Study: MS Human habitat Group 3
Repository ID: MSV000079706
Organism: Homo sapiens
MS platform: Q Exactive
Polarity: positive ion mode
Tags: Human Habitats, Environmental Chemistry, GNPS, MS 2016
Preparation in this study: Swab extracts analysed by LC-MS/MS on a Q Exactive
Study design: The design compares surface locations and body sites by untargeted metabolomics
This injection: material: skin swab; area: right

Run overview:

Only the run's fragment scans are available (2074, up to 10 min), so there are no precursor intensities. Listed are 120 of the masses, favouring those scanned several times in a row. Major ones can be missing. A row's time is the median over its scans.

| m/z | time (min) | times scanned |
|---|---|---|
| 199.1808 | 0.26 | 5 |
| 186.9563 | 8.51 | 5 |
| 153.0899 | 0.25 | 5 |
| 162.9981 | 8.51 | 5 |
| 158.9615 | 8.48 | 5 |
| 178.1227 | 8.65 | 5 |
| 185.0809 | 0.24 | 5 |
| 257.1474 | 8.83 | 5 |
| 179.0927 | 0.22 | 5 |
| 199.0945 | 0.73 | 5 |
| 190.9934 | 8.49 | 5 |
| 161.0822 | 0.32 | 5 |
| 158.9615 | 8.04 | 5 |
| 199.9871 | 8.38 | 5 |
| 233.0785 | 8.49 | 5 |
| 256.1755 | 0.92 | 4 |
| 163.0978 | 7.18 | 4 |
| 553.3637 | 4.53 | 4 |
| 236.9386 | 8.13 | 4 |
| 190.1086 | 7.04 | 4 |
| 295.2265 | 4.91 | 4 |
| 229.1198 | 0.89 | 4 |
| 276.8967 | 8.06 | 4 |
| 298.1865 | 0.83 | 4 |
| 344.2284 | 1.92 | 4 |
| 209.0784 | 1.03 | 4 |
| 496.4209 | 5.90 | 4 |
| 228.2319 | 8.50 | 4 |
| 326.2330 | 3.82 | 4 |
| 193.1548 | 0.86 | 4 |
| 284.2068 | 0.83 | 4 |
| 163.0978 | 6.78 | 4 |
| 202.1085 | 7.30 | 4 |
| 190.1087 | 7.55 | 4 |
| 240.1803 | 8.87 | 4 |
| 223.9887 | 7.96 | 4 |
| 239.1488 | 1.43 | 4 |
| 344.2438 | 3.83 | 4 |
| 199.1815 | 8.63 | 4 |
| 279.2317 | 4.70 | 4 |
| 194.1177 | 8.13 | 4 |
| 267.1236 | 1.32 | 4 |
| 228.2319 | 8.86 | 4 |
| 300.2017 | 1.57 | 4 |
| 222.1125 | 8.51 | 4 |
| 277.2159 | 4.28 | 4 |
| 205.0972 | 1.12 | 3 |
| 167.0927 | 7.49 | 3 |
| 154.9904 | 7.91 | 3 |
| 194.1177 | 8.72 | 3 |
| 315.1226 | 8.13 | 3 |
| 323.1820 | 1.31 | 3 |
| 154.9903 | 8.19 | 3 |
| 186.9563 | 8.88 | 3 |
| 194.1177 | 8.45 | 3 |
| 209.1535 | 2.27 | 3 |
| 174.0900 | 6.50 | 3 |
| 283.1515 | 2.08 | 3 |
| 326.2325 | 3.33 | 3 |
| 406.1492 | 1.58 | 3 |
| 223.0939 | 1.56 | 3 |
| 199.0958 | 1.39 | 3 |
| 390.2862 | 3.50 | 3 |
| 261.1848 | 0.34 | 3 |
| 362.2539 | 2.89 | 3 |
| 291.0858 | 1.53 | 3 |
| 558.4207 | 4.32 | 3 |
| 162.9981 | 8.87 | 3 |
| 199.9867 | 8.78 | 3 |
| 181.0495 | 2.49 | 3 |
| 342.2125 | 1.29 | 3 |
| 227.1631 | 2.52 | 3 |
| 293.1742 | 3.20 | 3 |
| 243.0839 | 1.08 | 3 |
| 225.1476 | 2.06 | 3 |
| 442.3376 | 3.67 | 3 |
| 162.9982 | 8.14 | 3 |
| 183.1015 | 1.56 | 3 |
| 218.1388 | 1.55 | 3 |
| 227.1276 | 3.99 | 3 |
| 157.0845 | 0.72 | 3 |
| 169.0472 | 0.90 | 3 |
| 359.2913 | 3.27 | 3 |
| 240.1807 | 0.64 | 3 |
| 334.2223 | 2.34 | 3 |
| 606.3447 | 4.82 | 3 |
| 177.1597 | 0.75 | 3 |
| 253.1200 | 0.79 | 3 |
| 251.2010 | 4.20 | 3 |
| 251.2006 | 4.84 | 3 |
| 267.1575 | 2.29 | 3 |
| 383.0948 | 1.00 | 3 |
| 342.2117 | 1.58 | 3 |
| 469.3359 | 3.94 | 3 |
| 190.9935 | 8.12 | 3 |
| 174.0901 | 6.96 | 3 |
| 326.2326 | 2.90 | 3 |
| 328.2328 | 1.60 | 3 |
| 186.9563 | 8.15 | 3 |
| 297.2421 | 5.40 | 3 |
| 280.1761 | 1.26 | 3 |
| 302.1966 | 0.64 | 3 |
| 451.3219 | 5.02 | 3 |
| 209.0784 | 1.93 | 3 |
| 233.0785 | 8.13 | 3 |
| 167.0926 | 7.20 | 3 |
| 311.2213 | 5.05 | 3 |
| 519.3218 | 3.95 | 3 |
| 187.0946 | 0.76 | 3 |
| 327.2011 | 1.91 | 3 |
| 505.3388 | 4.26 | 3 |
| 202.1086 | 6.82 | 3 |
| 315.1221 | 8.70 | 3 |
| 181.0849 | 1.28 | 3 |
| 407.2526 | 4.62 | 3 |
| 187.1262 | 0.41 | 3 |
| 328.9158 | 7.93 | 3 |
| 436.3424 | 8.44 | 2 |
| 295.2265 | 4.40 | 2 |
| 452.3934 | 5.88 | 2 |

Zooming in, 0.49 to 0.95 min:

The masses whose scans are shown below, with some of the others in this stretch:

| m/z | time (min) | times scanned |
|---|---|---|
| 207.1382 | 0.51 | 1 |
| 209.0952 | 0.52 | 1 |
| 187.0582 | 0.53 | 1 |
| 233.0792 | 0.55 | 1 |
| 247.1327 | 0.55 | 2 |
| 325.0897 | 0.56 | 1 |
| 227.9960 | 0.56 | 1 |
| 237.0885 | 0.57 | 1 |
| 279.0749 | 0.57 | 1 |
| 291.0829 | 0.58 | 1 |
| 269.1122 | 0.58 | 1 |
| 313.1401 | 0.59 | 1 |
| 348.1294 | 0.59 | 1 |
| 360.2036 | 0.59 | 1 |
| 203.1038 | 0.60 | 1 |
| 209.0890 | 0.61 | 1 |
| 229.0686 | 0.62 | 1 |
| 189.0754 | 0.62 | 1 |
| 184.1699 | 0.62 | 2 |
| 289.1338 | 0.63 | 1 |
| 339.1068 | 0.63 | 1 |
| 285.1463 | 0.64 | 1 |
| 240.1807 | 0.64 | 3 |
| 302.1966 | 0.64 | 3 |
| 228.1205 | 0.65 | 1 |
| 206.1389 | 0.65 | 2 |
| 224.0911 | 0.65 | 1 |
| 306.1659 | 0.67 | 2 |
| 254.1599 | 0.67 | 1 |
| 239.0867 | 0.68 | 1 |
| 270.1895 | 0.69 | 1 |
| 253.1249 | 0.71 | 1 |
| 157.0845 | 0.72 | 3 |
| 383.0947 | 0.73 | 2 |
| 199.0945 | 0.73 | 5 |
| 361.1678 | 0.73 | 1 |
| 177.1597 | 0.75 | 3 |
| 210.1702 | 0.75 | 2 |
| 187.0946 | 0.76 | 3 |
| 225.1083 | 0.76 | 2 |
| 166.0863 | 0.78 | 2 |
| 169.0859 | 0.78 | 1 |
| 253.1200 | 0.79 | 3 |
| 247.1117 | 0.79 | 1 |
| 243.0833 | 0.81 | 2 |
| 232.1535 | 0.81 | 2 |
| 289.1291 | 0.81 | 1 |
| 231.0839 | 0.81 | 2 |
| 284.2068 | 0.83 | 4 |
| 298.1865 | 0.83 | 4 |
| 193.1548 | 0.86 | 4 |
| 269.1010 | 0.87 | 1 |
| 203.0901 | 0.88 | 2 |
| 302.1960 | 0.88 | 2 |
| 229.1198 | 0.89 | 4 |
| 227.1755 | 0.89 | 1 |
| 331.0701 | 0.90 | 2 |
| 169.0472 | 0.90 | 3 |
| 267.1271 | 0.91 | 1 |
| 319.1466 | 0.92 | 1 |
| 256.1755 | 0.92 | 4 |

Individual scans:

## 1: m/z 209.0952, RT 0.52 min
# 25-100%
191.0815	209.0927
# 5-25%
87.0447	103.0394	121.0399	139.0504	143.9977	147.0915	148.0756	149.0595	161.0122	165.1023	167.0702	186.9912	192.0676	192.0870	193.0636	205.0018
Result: Fragments with one fitting formula: 103.0394 C4H7O3+, 87.0447 C4H7O2+.

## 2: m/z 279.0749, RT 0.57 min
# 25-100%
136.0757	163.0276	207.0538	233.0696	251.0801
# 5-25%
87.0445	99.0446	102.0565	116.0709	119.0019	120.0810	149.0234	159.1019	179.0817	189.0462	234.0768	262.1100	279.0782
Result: Neutral losses: CO to 251.0801, CH2O2 to 233.0696. Fragments with one fitting formula: 159.1019 C8H15O3+, 120.0810 C8H10N+, 116.0709 C5H10NO2+, 99.0446 C5H7O2+, 87.0445 C4H7O2+. Often a marker: 120.0810 (phenylalanine immonium); isomers are possible. Formula candidates: C10H16ClN2O5+ 0.12.

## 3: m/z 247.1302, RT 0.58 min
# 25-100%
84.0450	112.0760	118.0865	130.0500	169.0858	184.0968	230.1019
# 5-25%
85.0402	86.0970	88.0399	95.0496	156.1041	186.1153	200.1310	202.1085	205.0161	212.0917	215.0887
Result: Ion formula probably C10H19N2O5+. This scan alone may not settle the call. Estimated probability 0.67.
Fragment ions:
  84.0450 = C4H6NO+
  85.0402 = C3H5N2O+
  86.0970 = C5H12N+
  88.0399 = C3H6NO2+
  95.0496 = C6H7O+
  112.0760 = C6H10NO+
  118.0865 = C5H12NO2+
  130.0500 = C5H8NO3+
  169.0858 = C9H13O3+
  184.0968 = C9H14NO3+
  202.1085 = C9H16NO4+
  212.0917 = C10H14NO4+
  230.1019 = C10H16NO5+

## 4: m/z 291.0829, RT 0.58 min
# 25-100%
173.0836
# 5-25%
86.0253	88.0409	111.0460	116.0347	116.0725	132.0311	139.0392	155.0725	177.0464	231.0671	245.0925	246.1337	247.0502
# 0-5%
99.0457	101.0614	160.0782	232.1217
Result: Fragments with one fitting formula: 139.0392 C7H7O3+, 116.0347 C4H6NO3+.

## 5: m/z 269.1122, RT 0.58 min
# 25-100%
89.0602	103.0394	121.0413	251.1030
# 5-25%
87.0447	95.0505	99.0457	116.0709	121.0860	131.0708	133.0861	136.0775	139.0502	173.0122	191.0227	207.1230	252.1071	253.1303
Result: Neutral losses: H2O to 251.1030. Fragments with one fitting formula: 139.0502 C6H7N2O2+, 131.0708 C6H11O3+, 121.0860 C5H13O3+, 116.0709 C5H10NO2+, 103.0394 C4H7O3+, 89.0602 C4H9O2+, 87.0447 C4H7O2+. Often a marker: 89.0602 (polyethylene glycol unit); isomers are possible.

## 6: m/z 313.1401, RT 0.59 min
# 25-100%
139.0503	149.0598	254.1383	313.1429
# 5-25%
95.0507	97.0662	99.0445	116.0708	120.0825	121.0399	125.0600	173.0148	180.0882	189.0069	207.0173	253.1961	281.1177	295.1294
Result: Neutral losses: H2O to 295.1294. Fragments with one fitting formula: 139.0503 C6H7N2O2+, 125.0600 C7H9O2+, 116.0708 C5H10NO2+, 99.0445 C5H7O2+. Formula candidates: C14H21N2O6+ 0.25.

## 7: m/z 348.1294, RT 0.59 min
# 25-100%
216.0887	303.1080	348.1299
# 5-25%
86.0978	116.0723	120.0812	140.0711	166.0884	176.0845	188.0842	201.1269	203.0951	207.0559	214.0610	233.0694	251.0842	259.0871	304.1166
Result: Neutral losses: CH3NO to 303.1080, C5H8O4 to 216.0887. Fragments with one fitting formula: 140.0711 C7H10NO2+, 120.0812 C8H10N+. Often a marker: 120.0812 (phenylalanine immonium); isomers are possible.

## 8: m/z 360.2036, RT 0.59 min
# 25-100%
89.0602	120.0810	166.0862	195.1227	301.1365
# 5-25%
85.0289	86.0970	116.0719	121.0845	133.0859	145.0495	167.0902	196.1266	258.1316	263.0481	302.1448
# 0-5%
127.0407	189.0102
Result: Fragments with one fitting formula: 120.0810 C8H10N+, 89.0602 C4H9O2+, 86.0970 C5H12N+, 85.0289 C4H5O2+. Often a marker: 120.0810 (phenylalanine immonium), 89.0602 (polyethylene glycol unit); isomers are possible.

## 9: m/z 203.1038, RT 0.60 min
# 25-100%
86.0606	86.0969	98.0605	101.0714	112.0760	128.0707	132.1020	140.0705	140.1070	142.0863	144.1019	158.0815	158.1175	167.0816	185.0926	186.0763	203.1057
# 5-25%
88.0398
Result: Ion formula probably C8H15N2O4+. The call may need more than this one scan. Estimated probability 0.65.
Fragment ions:
  86.0606 = C4H8NO+
  86.0969 = C5H12N+
  88.0398 = C3H6NO2+
  98.0605 = C5H8NO+
  101.0714 = C4H9N2O+
  112.0760 = C6H10NO+
  128.0707 = C6H10NO2+
  132.1020 = C6H14NO2+
  140.0705 = C7H10NO2+
  142.0863 = C7H12NO2+
  144.1019 = C7H14NO2+
  158.0815 = C7H12NO3+
  167.0816 = C8H11N2O2+
  185.0926 = C8H13N2O3+
  186.0763 = C8H12NO4+

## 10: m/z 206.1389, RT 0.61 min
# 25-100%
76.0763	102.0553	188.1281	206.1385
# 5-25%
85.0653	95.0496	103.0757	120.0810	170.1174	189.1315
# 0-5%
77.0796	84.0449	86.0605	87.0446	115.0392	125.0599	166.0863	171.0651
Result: C9H19NO4, [M+H]+: Dexpanthenol or an isomer (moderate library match). CC(C)(CO)C(O)C(=O)NCCCO.
Fragment ions:
  76.0763 = C3H10NO+
  84.0449 = C4H6NO+
  85.0653 = C5H9O+
  86.0605 = C4H8NO+
  95.0496 = C6H7O+
  102.0553 = C4H8NO2+
  103.0757 = C5H11O2+
  170.1174 = C9H16NO2+
  188.1281 = C9H18NO3+
  206.1385 = precursor

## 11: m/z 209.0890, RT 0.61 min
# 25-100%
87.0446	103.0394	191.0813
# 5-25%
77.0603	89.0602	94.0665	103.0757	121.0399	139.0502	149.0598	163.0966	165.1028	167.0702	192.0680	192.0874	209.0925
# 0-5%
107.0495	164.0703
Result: Ion formula probably C8H14N2NaO3+. The call may need more than this one scan. Estimated probability 0.63.
Ranked candidates for C8H14N2O3 [M+Na]+:
  1-(3-amino-3-oxopropyl)pyrrolidine-2-carboxylic acid, NC(=O)CCN1CCCC1C(=O)O: 0.24
  4-[(4-amino-4-oxobutan-2-yl)amino]but-2-enoic acid, CC(CC(N)=O)NCC=CC(=O)O: 0.03
  not listed: 0.73
Fragment ions:
  77.0603 = C3H9O2+
  87.0446 = C4H7O2+
  89.0602 = C4H9O2+
  103.0394 = C4H7O3+
  103.0757 = C5H11O2+
  107.0495 = C7H7O+
  121.0399 = C6H5N2O+
  139.0502 = C6H7N2O2+
  209.0925 = precursor

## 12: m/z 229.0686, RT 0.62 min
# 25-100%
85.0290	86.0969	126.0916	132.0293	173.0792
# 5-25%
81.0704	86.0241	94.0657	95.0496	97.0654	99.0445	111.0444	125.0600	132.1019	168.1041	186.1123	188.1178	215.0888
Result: Fragments with one fitting formula: 99.0445 C5H7O2+, 97.0654 C6H9O+, 94.0657 C6H8N+, 86.0241 C3H4NO2+, 85.0290 C4H5O2+.

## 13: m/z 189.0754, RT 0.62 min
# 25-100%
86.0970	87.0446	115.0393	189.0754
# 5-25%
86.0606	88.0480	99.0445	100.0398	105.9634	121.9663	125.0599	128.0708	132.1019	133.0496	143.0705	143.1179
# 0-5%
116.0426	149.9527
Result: Fragments with one fitting formula: 143.0705 C7H11O3+, 125.0599 C7H9O2+, 115.0393 C5H7O3+, 99.0445 C5H7O2+, 87.0446 C4H7O2+, 86.0606 C4H8NO+.

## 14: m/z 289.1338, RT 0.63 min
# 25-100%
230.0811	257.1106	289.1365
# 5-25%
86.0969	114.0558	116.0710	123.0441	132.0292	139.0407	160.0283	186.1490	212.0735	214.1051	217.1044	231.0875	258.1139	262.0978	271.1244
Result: Neutral losses: H2O to 271.1244. Fragments with one fitting formula: 116.0710 C5H10NO2+, 114.0558 C5H8NO2+, 86.0969 C5H12N+. Often a marker: 86.0969 (leucine or isoleucine immonium); isomers are possible.

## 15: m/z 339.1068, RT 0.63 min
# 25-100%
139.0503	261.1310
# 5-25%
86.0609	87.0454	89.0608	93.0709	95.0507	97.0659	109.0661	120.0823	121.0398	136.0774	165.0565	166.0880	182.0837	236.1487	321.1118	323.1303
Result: Fragments with one fitting formula: 139.0503 C6H7N2O2+, 93.0709 C7H9+, 86.0609 C4H8NO+.

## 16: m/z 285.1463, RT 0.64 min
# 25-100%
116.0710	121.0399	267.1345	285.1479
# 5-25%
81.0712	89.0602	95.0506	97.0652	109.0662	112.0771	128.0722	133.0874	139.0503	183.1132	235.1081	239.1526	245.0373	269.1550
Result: Fragments with one fitting formula: 139.0503 C6H7N2O2+, 116.0710 C5H10NO2+, 97.0652 C6H9O+, 89.0602 C4H9O2+. Often a marker: 89.0602 (polyethylene glycol unit); isomers are possible.

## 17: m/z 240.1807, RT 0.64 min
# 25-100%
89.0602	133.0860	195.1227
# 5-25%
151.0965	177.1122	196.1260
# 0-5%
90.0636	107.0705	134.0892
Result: [M+NH4]+ of C10H22O5, probably 3,6,9,12-Tetraoxatetradecan-1-ol, CCOCCOCCOCCOCCO. Estimated probability 0.73.
Ranked candidates for C10H22O5 [M+NH4]+:
  3,6,9,12-Tetraoxatetradecan-1-ol, CCOCCOCCOCCOCCO: 0.73
  not listed: 0.27
Fragment ions:
  89.0602 = C4H9O2+
  107.0705 = C4H11O3+ (piece *OCCOCCO)
  151.0965 = C6H15O4+ (piece *OCCOCCOCCO)
  177.1122 = C8H17O4+
  195.1227 = C8H19O5+

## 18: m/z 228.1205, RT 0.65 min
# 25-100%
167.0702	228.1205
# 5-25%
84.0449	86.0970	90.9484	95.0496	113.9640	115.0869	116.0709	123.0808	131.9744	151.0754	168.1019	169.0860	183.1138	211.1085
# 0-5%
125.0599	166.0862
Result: Elutes with scan 10, and together they fit one molecule, C9H19NO4, as [M+H]+ there and [M+Na]+ here. The ion is then C9H19NNaO4+.

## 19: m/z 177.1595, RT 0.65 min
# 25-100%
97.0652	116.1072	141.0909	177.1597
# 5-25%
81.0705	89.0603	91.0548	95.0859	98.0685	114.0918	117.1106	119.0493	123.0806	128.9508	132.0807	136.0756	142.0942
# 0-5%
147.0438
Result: Ion C8H21N2O2+, likely [M+H]+ of C8H20N2O2; structure open. Estimated probability 0.78.
Fragment ions:
  81.0705 = C6H9+
  91.0548 = C7H7+
  95.0859 = C7H11+
  97.0652 = C6H9O+
  114.0918 = C6H12NO+
  116.1072 = C6H14NO+
  177.1597 = precursor

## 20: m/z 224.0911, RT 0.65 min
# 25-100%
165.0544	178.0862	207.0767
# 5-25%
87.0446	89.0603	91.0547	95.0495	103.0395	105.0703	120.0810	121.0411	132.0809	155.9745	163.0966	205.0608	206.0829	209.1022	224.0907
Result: Ion C11H14NO4+, likely [M+H]+ of C11H13NO4; structure open. Estimated probability 0.92.
Ranked candidates for C11H13NO4 [M+H]+:
  2-(carboxymethylamino)-3-phenylpropanoic acid, O=C(O)CNC(Cc1ccccc1)C(=O)O: 0.10
  not listed: 0.90
Fragment ions:
  87.0446 = C4H7O2+
  89.0603 = C4H9O2+
  91.0547 = C7H7+
  95.0495 = C6H7O+
  103.0395 = C4H7O3+
  105.0703 = C8H9+
  120.0810 = C8H10N+
  132.0809 = C9H10N+
  165.0544 = C9H9O3+
  178.0862 = C10H12NO2+
  224.0907 = precursor

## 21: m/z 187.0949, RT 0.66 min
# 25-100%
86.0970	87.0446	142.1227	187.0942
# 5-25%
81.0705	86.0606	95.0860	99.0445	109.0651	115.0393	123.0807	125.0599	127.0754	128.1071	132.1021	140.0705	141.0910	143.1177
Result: Neutral losses: CH2O2 to 141.0910. Fragments with one fitting formula: 125.0599 C7H9O2+, 123.0807 C8H11O+, 115.0393 C5H7O3+, 109.0651 C7H9O+, 99.0445 C5H7O2+.

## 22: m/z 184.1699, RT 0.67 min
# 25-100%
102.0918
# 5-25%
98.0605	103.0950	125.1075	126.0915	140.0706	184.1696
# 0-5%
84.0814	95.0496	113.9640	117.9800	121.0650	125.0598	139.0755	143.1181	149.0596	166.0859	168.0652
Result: Ion C11H22NO+, likely [M+H]+ of C11H21NO; structure open. Estimated probability 0.74.
Fragment ions:
  98.0605 = C5H8NO+
  102.0918 = C5H12NO+
  126.0915 = C7H12NO+
  184.1696 = precursor

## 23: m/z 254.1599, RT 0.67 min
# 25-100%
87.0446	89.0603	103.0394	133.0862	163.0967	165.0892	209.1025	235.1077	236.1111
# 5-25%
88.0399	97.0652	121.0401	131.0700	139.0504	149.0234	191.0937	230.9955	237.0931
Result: Ion formula C10H24NO6+; adduct and structure open. This scan alone may not settle the call. Estimated probability 0.92.
Fragment ions:
  87.0446 = C4H7O2+
  89.0603 = C4H9O2+
  97.0652 = C6H9O+
  103.0394 = C4H7O3+
  131.0700 = C6H11O3+
  163.0967 = C7H15O4+
  209.1025 = C8H17O6+

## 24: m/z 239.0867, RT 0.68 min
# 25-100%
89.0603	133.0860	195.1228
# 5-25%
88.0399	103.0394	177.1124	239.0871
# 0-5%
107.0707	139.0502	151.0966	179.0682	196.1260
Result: Fragments with one fitting formula: 103.0394 C4H7O3+, 88.0399 C3H6NO2+.

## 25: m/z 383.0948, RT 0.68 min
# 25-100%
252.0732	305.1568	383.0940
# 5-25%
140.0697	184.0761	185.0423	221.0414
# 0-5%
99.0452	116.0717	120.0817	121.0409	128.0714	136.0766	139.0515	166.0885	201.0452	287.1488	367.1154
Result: Ion formula C15H20NaO10+; adduct and structure open. This scan alone may not settle the call.

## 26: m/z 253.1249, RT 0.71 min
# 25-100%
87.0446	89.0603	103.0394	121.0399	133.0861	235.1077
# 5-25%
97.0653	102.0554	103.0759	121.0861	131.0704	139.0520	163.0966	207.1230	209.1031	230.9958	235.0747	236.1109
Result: Fragments with one fitting formula: 103.0759 C5H11O2+, 97.0653 C6H9O+, 89.0603 C4H9O2+, 87.0446 C4H7O2+. Often a marker: 89.0603 (polyethylene glycol unit); isomers are possible.

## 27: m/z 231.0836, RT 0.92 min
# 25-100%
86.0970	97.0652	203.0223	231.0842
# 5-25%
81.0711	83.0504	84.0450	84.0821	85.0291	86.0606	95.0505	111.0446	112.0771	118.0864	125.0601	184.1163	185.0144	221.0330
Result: No annotation.

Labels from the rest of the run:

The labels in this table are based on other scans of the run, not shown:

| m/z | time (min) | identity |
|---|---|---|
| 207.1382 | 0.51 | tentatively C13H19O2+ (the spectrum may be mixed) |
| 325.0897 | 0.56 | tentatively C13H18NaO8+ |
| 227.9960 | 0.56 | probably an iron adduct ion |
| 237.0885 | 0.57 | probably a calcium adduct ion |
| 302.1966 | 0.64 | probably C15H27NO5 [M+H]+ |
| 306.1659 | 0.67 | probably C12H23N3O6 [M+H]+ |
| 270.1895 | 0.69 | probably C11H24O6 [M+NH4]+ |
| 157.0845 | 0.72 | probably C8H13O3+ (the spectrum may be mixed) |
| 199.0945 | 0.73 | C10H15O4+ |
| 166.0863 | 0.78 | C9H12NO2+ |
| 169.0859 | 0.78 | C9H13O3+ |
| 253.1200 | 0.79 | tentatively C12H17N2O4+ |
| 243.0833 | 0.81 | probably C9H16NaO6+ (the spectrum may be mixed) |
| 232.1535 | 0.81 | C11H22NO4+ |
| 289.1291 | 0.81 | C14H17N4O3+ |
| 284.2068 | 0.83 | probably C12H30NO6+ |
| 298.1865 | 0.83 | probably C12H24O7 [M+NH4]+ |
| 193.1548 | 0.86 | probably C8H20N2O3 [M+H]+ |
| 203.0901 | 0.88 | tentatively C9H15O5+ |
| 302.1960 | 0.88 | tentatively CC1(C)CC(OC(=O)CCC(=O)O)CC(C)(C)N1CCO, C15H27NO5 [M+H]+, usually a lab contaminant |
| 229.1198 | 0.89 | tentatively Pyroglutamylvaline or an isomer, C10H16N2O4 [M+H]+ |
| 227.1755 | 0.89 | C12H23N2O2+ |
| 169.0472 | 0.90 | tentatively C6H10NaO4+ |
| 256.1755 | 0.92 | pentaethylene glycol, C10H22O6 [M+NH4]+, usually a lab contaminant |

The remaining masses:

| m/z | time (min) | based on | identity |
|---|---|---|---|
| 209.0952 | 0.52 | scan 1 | unassigned |
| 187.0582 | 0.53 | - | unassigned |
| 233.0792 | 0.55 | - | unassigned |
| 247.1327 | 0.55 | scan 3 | tentatively C10H19N2O5+ |
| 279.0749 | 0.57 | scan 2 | unassigned |
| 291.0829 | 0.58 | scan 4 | unassigned |
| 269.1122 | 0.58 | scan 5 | unassigned |
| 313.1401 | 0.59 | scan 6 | unassigned |
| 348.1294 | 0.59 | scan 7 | unassigned |
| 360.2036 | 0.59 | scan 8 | unassigned |
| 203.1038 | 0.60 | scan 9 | tentatively C8H15N2O4+ |
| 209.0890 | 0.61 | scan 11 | tentatively C8H14N2NaO3+ |
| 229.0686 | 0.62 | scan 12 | unassigned |
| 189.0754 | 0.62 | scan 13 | unassigned |
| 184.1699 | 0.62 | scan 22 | probably C11H21NO [M+H]+ |
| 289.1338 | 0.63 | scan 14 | unassigned |
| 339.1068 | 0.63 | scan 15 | unassigned |
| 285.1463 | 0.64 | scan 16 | unassigned |
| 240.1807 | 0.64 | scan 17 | likely 3,6,9,12-Tetraoxatetradecan-1-ol, C10H22O5 [M+NH4]+, usually a lab contaminant |
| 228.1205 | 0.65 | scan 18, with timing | probably [M+Na]+ of the molecule that gives 206.1389 (tentatively Dexpanthenol or an isomer) |
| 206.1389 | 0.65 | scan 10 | tentatively Dexpanthenol or an isomer, C9H19NO4 [M+H]+ |
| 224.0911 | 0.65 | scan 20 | probably C11H13NO4 [M+H]+ |
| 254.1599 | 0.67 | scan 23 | probably C10H24NO6+ |
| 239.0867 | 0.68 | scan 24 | unassigned |
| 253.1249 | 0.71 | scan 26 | unassigned |
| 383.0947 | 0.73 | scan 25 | probably C15H20NaO10+ |
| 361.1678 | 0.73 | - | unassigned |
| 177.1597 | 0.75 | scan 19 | probably C8H20N2O2 [M+H]+ |
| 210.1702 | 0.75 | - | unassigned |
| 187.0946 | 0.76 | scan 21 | unassigned |
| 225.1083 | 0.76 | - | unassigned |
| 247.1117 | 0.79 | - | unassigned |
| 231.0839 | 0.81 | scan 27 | unassigned |
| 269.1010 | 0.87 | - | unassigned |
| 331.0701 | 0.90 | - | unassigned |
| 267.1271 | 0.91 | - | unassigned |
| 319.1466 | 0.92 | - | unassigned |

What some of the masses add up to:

- At 0.65 min, 2 masses probably come from one molecule, tentatively Dexpanthenol or an isomer (C9H19NO4): 206.1389 [M+H]+ and 228.1205 [M+Na]+.